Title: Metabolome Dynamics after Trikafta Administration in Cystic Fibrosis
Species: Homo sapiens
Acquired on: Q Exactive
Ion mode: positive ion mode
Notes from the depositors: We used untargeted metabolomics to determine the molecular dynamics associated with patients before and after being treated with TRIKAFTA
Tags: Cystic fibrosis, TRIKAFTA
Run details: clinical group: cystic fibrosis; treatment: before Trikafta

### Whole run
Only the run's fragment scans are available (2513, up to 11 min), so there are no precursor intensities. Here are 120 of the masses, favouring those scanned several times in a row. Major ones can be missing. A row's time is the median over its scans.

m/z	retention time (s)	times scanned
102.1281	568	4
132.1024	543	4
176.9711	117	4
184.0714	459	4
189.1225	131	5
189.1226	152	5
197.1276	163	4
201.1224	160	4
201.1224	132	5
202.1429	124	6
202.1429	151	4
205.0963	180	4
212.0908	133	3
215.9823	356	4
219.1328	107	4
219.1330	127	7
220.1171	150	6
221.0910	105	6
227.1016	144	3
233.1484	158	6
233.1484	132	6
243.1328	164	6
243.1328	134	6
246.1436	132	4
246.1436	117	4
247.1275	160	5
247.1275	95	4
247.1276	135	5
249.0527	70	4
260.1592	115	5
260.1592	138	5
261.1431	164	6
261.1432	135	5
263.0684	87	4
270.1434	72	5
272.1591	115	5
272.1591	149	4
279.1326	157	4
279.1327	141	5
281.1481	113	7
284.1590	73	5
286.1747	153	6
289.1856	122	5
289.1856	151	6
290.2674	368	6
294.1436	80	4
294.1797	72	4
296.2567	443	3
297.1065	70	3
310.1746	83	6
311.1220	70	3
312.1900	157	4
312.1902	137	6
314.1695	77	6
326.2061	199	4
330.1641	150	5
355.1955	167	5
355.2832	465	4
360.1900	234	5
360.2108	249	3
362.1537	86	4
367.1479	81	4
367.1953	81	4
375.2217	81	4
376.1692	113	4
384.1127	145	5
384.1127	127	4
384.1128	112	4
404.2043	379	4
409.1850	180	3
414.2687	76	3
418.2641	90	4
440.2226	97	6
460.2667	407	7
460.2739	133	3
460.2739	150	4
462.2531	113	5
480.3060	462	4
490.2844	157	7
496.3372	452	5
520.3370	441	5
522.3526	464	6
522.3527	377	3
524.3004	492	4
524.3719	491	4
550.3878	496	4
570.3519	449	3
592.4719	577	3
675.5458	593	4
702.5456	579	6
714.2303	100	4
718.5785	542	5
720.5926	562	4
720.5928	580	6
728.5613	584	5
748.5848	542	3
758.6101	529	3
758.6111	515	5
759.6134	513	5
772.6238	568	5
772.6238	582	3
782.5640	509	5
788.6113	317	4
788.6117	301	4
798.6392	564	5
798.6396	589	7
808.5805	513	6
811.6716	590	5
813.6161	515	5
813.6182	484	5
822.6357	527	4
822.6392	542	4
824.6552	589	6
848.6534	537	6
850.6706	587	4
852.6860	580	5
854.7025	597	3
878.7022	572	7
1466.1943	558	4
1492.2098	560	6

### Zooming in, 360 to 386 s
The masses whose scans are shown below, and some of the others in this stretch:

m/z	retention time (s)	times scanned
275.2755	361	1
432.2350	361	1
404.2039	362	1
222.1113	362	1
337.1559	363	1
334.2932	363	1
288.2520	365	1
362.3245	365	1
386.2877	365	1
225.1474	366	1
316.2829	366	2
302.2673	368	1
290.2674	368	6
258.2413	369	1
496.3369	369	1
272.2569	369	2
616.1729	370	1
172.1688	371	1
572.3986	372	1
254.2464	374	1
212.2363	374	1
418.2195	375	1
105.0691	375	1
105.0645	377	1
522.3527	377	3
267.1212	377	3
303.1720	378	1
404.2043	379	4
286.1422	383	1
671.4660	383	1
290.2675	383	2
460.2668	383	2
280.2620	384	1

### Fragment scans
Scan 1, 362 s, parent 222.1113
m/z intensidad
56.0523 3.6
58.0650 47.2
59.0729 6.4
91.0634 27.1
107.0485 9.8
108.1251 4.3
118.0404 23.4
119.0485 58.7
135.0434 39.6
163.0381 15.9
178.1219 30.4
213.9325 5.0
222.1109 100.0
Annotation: Composition C12H16NO3+; not identified further. (p = 1.00).
Annotated peaks: m/z 58.0650 C3H8N+; m/z 107.0485 C7H7O+; m/z 118.0404 C8H6O+•; m/z 119.0485 C8H7O+; m/z 135.0434 C8H7O2+ loss of C4H9NO; m/z 163.0381 C9H7O3+ loss of C3H9N; m/z 178.1219 C11H16NO+ loss of CO2; m/z 222.1109 C12H16NO3+ precursor

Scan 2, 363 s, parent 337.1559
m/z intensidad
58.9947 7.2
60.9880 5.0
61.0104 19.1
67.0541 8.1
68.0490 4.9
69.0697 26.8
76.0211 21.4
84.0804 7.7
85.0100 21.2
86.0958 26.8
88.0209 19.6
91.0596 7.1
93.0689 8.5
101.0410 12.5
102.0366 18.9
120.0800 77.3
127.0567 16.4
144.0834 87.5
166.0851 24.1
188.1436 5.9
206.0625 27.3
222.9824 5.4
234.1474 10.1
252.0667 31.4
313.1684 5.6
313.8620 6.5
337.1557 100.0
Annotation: C17H25N2O3S+; most likely C17H24N2O3S as [M+H]+. No structure assigned. (p = 0.92). Likely class: Carboxylic acids and derivatives.
Annotated peaks: m/z 58.9947 C2H3S+; m/z 61.0104 C2H5S+; m/z 67.0541 C5H7+; m/z 68.0490 C4H6N+; m/z 69.0697 C5H9+; m/z 76.0211 C2H6NS+; m/z 84.0804 C5H10N+; m/z 85.0100 C4H5S+; m/z 86.0958 C5H12N+; m/z 88.0209 C3H6NS+; m/z 93.0689 C7H9+; m/z 101.0410 C5H9S+; m/z 102.0366 C4H8NS+; m/z 120.0800 C8H10N+; m/z 127.0567 C7H11S+; m/z 144.0834 C7H14NS+; m/z 166.0851 C9H12NO2+; m/z 206.0625 C11H12NOS+; m/z 234.1474 C14H20NO2+; m/z 252.0667 C12H14NO3S+ loss of C5H11N; m/z 337.1557 C17H25N2O3S+ precursor
Ranked candidates for C17H24N2O3S [M+H]+: CC(C)CC1NC(C(=O)NC(Cc2ccccc2)C(=O)O)CS1 (in silico), p=0.15; not listed, p=0.85

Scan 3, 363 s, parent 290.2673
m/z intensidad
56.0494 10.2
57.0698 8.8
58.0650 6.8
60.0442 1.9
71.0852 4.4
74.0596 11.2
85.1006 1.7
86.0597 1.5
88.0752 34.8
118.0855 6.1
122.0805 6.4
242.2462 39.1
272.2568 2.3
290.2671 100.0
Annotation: Composition C16H36NO3+; not identified further. (p = 0.99).
Annotated peaks: m/z 56.0494 C3H6N+; m/z 57.0698 C4H9+; m/z 58.0650 C3H8N+; m/z 60.0442 C2H6NO+; m/z 71.0852 C5H11+; m/z 74.0596 C3H8NO+; m/z 85.1006 C6H13+; m/z 88.0752 C4H10NO+; m/z 118.0855 C5H12NO2+; m/z 122.0805 C4H12NO3+; m/z 242.2462 C15H32NO+ loss of CH4O2; m/z 272.2568 C16H34NO2+ loss of H2O; m/z 290.2671 C16H36NO3+ precursor

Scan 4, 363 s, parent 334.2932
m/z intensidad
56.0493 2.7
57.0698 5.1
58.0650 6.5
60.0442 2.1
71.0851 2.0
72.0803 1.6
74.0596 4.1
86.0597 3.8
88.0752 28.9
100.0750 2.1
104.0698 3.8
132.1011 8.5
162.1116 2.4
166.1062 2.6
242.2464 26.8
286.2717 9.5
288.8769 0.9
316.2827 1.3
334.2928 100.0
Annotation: Composition C18H40NO4+; not identified further. (p = 0.99).
Annotated peaks: m/z 56.0493 C3H6N+; m/z 57.0698 C4H9+; m/z 58.0650 C3H8N+; m/z 60.0442 C2H6NO+; m/z 71.0851 C5H11+; m/z 72.0803 C4H10N+; m/z 74.0596 C3H8NO+; m/z 86.0597 C4H8NO+; m/z 88.0752 C4H10NO+; m/z 100.0750 C5H10NO+; m/z 104.0698 C4H10NO2+; m/z 132.1011 C6H14NO2+; m/z 162.1116 C7H16NO3+; m/z 166.1062 C6H16NO4+; m/z 242.2464 C15H32NO+ loss of C3H8O3; m/z 286.2717 C17H36NO2+ loss of CH4O2; m/z 316.2827 C18H38NO3+ loss of H2O; m/z 334.2928 C18H40NO4+ precursor

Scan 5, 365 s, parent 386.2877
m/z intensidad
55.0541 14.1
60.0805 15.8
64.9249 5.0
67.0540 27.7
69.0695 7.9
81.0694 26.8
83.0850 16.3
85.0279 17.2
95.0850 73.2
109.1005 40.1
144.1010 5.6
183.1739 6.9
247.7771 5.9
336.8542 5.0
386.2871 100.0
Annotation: Composition C21H40NO5+; not identified further. (p = 1.00).
Annotated peaks: m/z 55.0541 C4H7+; m/z 60.0805 C3H10N+; m/z 67.0540 C5H7+; m/z 69.0695 C5H9+; m/z 81.0694 C6H9+; m/z 83.0850 C6H11+; m/z 85.0279 C4H5O2+; m/z 95.0850 C7H11+; m/z 109.1005 C8H13+; m/z 144.1010 C7H14NO2+; m/z 183.1739 C12H23O+; m/z 386.2871 C21H40NO5+ precursor

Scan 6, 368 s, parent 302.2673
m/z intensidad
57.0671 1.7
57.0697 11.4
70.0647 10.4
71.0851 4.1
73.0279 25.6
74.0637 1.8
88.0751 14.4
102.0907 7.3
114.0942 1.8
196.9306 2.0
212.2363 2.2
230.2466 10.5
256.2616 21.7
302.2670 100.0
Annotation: C17H36NO3+; most likely C17H35NO3 as [M+H]+. No structure assigned. (p = 0.75).
Annotated peaks: m/z 57.0697 C4H9+; m/z 70.0647 C4H8N+; m/z 71.0851 C5H11+; m/z 73.0279 C3H5O2+; m/z 88.0751 C4H10NO+; m/z 102.0907 C5H12NO+; m/z 212.2363 C14H30N+ loss of C3H6O3; m/z 230.2466 C14H32NO+ loss of C3H4O2; m/z 256.2616 C16H34NO+ loss of CH2O2; m/z 302.2670 C17H36NO3+ precursor

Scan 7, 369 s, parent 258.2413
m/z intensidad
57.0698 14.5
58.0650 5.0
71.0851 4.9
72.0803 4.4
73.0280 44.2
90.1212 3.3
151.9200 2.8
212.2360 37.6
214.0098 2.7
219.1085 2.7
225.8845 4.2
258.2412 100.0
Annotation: C15H32NO2+; most likely C15H31NO2 as [M+H]+. No structure assigned. (p = 0.84).
Annotated peaks: m/z 57.0698 C4H9+; m/z 58.0650 C3H8N+; m/z 71.0851 C5H11+; m/z 72.0803 C4H10N+; m/z 73.0280 C3H5O2+; m/z 212.2360 C14H30N+ loss of CH2O2; m/z 258.2412 C15H32NO2+ precursor

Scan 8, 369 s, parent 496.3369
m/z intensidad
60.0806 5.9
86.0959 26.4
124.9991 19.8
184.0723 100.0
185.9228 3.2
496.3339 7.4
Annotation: Composition C24H51NO7P+; not identified further. (p = 1.00). Likely class: Glycerophospholipids.
Annotated peaks: m/z 60.0806 C3H10N+; m/z 86.0959 C5H12N+; m/z 124.9991 C2H6O4P+; m/z 184.0723 C5H15NO4P+; m/z 496.3339 C24H51NO7P+ precursor

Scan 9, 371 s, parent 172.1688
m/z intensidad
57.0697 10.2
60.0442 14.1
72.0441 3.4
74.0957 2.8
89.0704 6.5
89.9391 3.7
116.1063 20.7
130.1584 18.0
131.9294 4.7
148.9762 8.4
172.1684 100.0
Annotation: C10H22NO+; most likely C10H21NO as [M+H]+. No structure assigned. (p = 0.98).
Annotated peaks: m/z 57.0697 C4H9+; m/z 60.0442 C2H6NO+; m/z 72.0441 C3H6NO+; m/z 74.0957 C4H12N+ loss of C6H10O; m/z 116.1063 C6H14NO+ loss of C4H8; m/z 130.1584 C8H20N+ loss of C2H2O; m/z 172.1684 C10H22NO+ precursor
Ranked candidates for C10H21NO [M+H]+: N,N-Dibutylacetamide, CCCCN(CCCC)C(C)=O, p=0.50; not listed, p=0.50

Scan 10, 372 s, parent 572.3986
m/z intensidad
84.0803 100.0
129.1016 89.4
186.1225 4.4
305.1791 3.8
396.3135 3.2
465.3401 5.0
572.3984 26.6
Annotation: C28H54N5O7+; most likely C28H53N5O7 as [M+H]+. No structure assigned. (p = 0.98). Likely class: Polypeptides.
Annotated peaks: m/z 84.0803 C5H10N+; m/z 129.1016 C6H13N2O+; m/z 186.1225 C8H16N3O2+; m/z 465.3401 C25H45N4O4+; m/z 572.3984 C28H54N5O7+ precursor

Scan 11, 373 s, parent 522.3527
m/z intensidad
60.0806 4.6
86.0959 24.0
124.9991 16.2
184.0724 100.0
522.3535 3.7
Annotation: Level 3: LPC 18:1 | C26H52NO7P | [M+H]+.
Annotated peaks: m/z 60.0806 C3H10N+; m/z 86.0959 C5H12N+; m/z 124.9991 C2H6O4P+; m/z 184.0724 C5H15NO4P+; m/z 522.3535 C26H53NO7P+ precursor

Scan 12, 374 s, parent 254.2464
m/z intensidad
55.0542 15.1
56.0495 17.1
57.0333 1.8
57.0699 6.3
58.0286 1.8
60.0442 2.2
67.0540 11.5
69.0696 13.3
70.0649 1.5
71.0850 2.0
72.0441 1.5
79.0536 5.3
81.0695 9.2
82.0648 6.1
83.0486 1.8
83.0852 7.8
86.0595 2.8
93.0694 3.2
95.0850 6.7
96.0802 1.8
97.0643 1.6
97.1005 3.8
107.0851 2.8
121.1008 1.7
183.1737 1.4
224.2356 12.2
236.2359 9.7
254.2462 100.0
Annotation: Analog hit: SPB 18:1;O2 | [M+H-H2O]+ | delta -28.0313 | -C2H4. Ion formula C16H32NO+. Treat the relationship as a lead only.
Annotated peaks: m/z 55.0542 C4H7+; m/z 56.0495 C3H6N+; m/z 57.0699 C4H9+; m/z 58.0286 C2H4NO+; m/z 60.0442 C2H6NO+; m/z 67.0540 C5H7+; m/z 69.0696 C5H9+; m/z 70.0649 C4H8N+; m/z 71.0850 C5H11+; m/z 72.0441 C3H6NO+; m/z 79.0536 C6H7+; m/z 81.0695 C6H9+; m/z 82.0648 C5H8N+; m/z 83.0486 C5H7O+; m/z 83.0852 C6H11+; m/z 86.0595 C4H8NO+; m/z 93.0694 C7H9+; m/z 95.0850 C7H11+; m/z 96.0802 C6H10N+; m/z 97.1005 C7H13+; m/z 107.0851 C8H11+; m/z 121.1008 C9H13+; m/z 224.2356 C15H30N+ loss of CH2O; m/z 236.2359 C16H30N+ loss of H2O; m/z 254.2462 C16H32NO+ precursor

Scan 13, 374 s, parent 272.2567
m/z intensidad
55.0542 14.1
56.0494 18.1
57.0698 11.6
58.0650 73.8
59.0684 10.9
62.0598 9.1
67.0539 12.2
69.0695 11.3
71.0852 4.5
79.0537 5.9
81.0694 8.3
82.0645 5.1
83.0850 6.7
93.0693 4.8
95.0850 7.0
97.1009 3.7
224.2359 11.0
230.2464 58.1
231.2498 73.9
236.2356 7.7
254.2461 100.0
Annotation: C16H34NO2+; most likely C16H33NO2 as [M+H]+. No structure assigned. (p = 0.92).
Annotated peaks: m/z 55.0542 C4H7+; m/z 56.0494 C3H6N+; m/z 57.0698 C4H9+; m/z 58.0650 C3H8N+; m/z 62.0598 C2H8NO+; m/z 67.0539 C5H7+; m/z 69.0695 C5H9+; m/z 71.0852 C5H11+; m/z 79.0537 C6H7+; m/z 81.0694 C6H9+; m/z 82.0645 C5H8N+; m/z 83.0850 C6H11+; m/z 93.0693 C7H9+; m/z 95.0850 C7H11+; m/z 224.2359 C15H30N+ loss of CH4O2; m/z 230.2464 C14H32NO+ loss of C2H2O; m/z 236.2356 C16H30N+ loss of 2 H2O; m/z 254.2461 C16H32NO+ loss of H2O
Ranked candidates for C16H33NO2 [M+H]+: 3-dehydrohexadecasphinganine, CCCCCCCCCCCCCC(=O)C(N)CO, p=0.15; not listed, p=0.85

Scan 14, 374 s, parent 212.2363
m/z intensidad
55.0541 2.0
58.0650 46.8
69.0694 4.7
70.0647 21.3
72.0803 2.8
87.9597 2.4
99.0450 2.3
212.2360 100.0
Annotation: Composition C14H30N+; not identified further. (p = 1.00).
Annotated peaks: m/z 55.0541 C4H7+; m/z 58.0650 C3H8N+; m/z 69.0694 C5H9+; m/z 70.0647 C4H8N+; m/z 72.0803 C4H10N+; m/z 212.2360 C14H30N+ precursor

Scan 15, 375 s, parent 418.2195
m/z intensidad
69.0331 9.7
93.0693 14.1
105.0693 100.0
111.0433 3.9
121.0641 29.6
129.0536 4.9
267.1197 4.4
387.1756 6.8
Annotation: Formula only (level 4): C22H29N5O2, [M+Na]+.
Annotated peaks: m/z 69.0331 C4H5O+; m/z 93.0693 C7H9+; m/z 105.0693 C8H9+; m/z 121.0641 C8H9O+; m/z 267.1197 C13H16N4NaO+; m/z 387.1756 C21H24N4NaO2+ loss of CH5N

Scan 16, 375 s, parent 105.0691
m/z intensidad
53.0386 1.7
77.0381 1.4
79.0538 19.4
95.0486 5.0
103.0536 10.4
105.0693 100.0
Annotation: Composition C8H9+; not identified further. (p = 1.00).
Annotated peaks: m/z 53.0386 C4H5+ loss of C4H4; m/z 77.0381 C6H5+ loss of C2H4; m/z 79.0538 C6H7+ loss of C2H2; m/z 105.0693 C8H9+ precursor

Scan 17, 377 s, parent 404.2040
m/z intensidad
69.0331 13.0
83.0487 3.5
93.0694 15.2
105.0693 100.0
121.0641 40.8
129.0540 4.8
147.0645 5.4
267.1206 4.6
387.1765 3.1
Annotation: C22H30NO6+; most likely C22H26O6 as [M+NH4]+. No structure assigned. (p = 0.97).
Annotated peaks: m/z 69.0331 C4H5O+; m/z 93.0694 C7H9+; m/z 105.0693 C8H9+; m/z 121.0641 C8H9O+; m/z 129.0540 C6H9O3+; m/z 147.0645 C6H11O4+; m/z 267.1206 C14H19O5+
Ranked candidates for C22H26O6 [M+NH4]+: Cc1ccc(C2OC3COC(c4ccc(C)cc4)OC3C(C(O)CO)O2)cc1, p=0.47; Cc1ccc(C2OCC(C(O)C(O)C3COC(c4ccc(C)cc4)O3)O2)cc1, p=0.09; Cc1ccccc1C1OC2COC(c3ccccc3C)OC2C(C(O)CO)O1, p=0.04; Cc1ccc(C2OCC(C3OC(c4ccc(C)cc4)OC3C(O)CO)O2)cc1, p=0.03; not listed, p=0.37

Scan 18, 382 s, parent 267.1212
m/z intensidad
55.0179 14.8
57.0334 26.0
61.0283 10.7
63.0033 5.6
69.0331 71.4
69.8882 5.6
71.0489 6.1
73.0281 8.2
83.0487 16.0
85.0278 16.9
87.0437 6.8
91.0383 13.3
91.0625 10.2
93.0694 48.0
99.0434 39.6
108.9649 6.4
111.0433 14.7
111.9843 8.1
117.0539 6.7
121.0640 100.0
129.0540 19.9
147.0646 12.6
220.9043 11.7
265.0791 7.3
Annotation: Composition C14H19O5+; not identified further. (p = 1.00).
Annotated peaks: m/z 55.0179 C3H3O+; m/z 57.0334 C3H5O+; m/z 61.0283 C2H5O2+; m/z 69.0331 C4H5O+; m/z 71.0489 C4H7O+; m/z 73.0281 C3H5O2+; m/z 83.0487 C5H7O+; m/z 85.0278 C4H5O2+; m/z 87.0437 C4H7O2+; m/z 91.0383 C3H7O3+; m/z 93.0694 C7H9+; m/z 99.0434 C5H7O2+; m/z 111.0433 C6H7O2+; m/z 117.0539 C5H9O3+; m/z 121.0640 C8H9O+; m/z 129.0540 C6H9O3+; m/z 147.0646 C6H11O4+
Ranked candidates for C14H20O6 [M+H-H2O]+: Cc1ccc(C2OC(CO)C(O)C(C(O)CO)O2)cc1, p=0.06; Cc1ccc(C2OCC(O)C(C(O)C(O)CO)O2)cc1, p=0.06; not listed, p=0.88

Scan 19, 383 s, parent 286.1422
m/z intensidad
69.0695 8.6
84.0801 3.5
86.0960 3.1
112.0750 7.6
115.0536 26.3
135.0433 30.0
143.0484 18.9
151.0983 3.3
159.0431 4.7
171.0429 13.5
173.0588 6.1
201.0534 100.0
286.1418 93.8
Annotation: [M+H]+ of Piperine (C17H19NO3); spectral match. O=C(C=CC=Cc1ccc2c(c1)OCO2)N1CCCCC1.
Annotated peaks: m/z 69.0695 C5H9+; m/z 84.0801 C5H10N+ tetrahydropyridinium (piperidine type); m/z 86.0960 C5H12N+ from *N1CCCCC1; m/z 112.0750 C6H10NO+ from *C(=O)N1CCCCC1; m/z 115.0536 C9H7+; m/z 135.0433 C8H7O2+; m/z 143.0484 C10H7O+; m/z 159.0431 C10H7O2+; m/z 171.0429 C11H7O2+; m/z 173.0588 C11H9O2+ from *C=CC=Cc1ccc2c(c1)OCO2; m/z 201.0534 C12H9O3+ from *C(=O)C=CC=Cc1ccc2c(c1)OCO2; m/z 286.1418 C17H20NO3+ precursor

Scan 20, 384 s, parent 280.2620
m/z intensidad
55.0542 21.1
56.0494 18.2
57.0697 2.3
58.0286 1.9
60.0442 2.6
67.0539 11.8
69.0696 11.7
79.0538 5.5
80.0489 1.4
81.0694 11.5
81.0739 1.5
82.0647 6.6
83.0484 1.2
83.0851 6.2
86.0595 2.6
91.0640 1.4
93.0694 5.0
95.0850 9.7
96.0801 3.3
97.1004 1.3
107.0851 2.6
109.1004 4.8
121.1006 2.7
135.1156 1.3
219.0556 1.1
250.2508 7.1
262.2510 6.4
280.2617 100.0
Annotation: Composition C18H34NO+; not identified further. (p = 0.99).
Annotated peaks: m/z 55.0542 C4H7+; m/z 56.0494 C3H6N+; m/z 57.0697 C4H9+; m/z 58.0286 C2H4NO+; m/z 60.0442 C2H6NO+; m/z 67.0539 C5H7+; m/z 69.0696 C5H9+; m/z 79.0538 C6H7+; m/z 80.0489 C5H6N+; m/z 81.0694 C6H9+; m/z 82.0647 C5H8N+; m/z 83.0484 C5H7O+; m/z 83.0851 C6H11+; m/z 86.0595 C4H8NO+; m/z 93.0694 C7H9+; m/z 95.0850 C7H11+; m/z 96.0801 C6H10N+; m/z 97.1004 C7H13+; m/z 107.0851 C8H11+; m/z 109.1004 C8H13+; m/z 121.1006 C9H13+; m/z 135.1156 C10H15+; m/z 250.2508 C17H32N+ loss of CH2O; m/z 262.2510 C18H32N+ loss of H2O; m/z 280.2617 C18H34NO+ precursor

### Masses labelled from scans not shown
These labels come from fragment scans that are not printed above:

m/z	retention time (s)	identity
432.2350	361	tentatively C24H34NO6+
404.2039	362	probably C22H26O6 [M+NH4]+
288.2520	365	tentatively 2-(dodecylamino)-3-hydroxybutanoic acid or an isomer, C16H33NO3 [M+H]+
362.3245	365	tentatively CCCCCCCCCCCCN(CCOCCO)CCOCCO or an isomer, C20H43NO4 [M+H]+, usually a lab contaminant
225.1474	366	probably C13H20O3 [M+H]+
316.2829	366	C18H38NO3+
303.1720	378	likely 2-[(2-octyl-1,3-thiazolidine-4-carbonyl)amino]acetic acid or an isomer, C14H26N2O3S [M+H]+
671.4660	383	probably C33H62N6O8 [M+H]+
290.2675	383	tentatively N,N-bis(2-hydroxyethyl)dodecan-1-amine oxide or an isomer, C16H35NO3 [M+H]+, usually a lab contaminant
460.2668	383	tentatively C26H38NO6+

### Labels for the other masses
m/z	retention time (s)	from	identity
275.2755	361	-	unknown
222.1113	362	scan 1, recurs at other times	C12H16NO3+ (perhaps background, or a peak's tail)
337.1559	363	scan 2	probably C17H24N2O3S [M+H]+
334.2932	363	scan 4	C18H40NO4+
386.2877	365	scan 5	C21H40NO5+
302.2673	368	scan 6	probably C17H35NO3 [M+H]+
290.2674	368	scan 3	C16H36NO3+
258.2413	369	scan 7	probably C15H31NO2 [M+H]+
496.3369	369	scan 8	C24H51NO7P+
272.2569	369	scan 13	probably C16H33NO2 [M+H]+
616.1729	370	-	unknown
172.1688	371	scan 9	probably C10H21NO [M+H]+
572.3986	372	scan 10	probably C28H53N5O7 [M+H]+
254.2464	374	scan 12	C16H32NO+
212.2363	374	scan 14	C14H30N+
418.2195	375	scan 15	probably C22H29N5O2 [M+Na]+
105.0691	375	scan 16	C8H9+
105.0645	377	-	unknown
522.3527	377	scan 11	LPC 18:1, C26H52NO7P [M+H]+
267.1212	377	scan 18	C14H19O5+
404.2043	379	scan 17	probably C22H26O6 [M+NH4]+
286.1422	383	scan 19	putatively Piperine, C17H19NO3 [M+H]+
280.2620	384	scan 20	C18H34NO+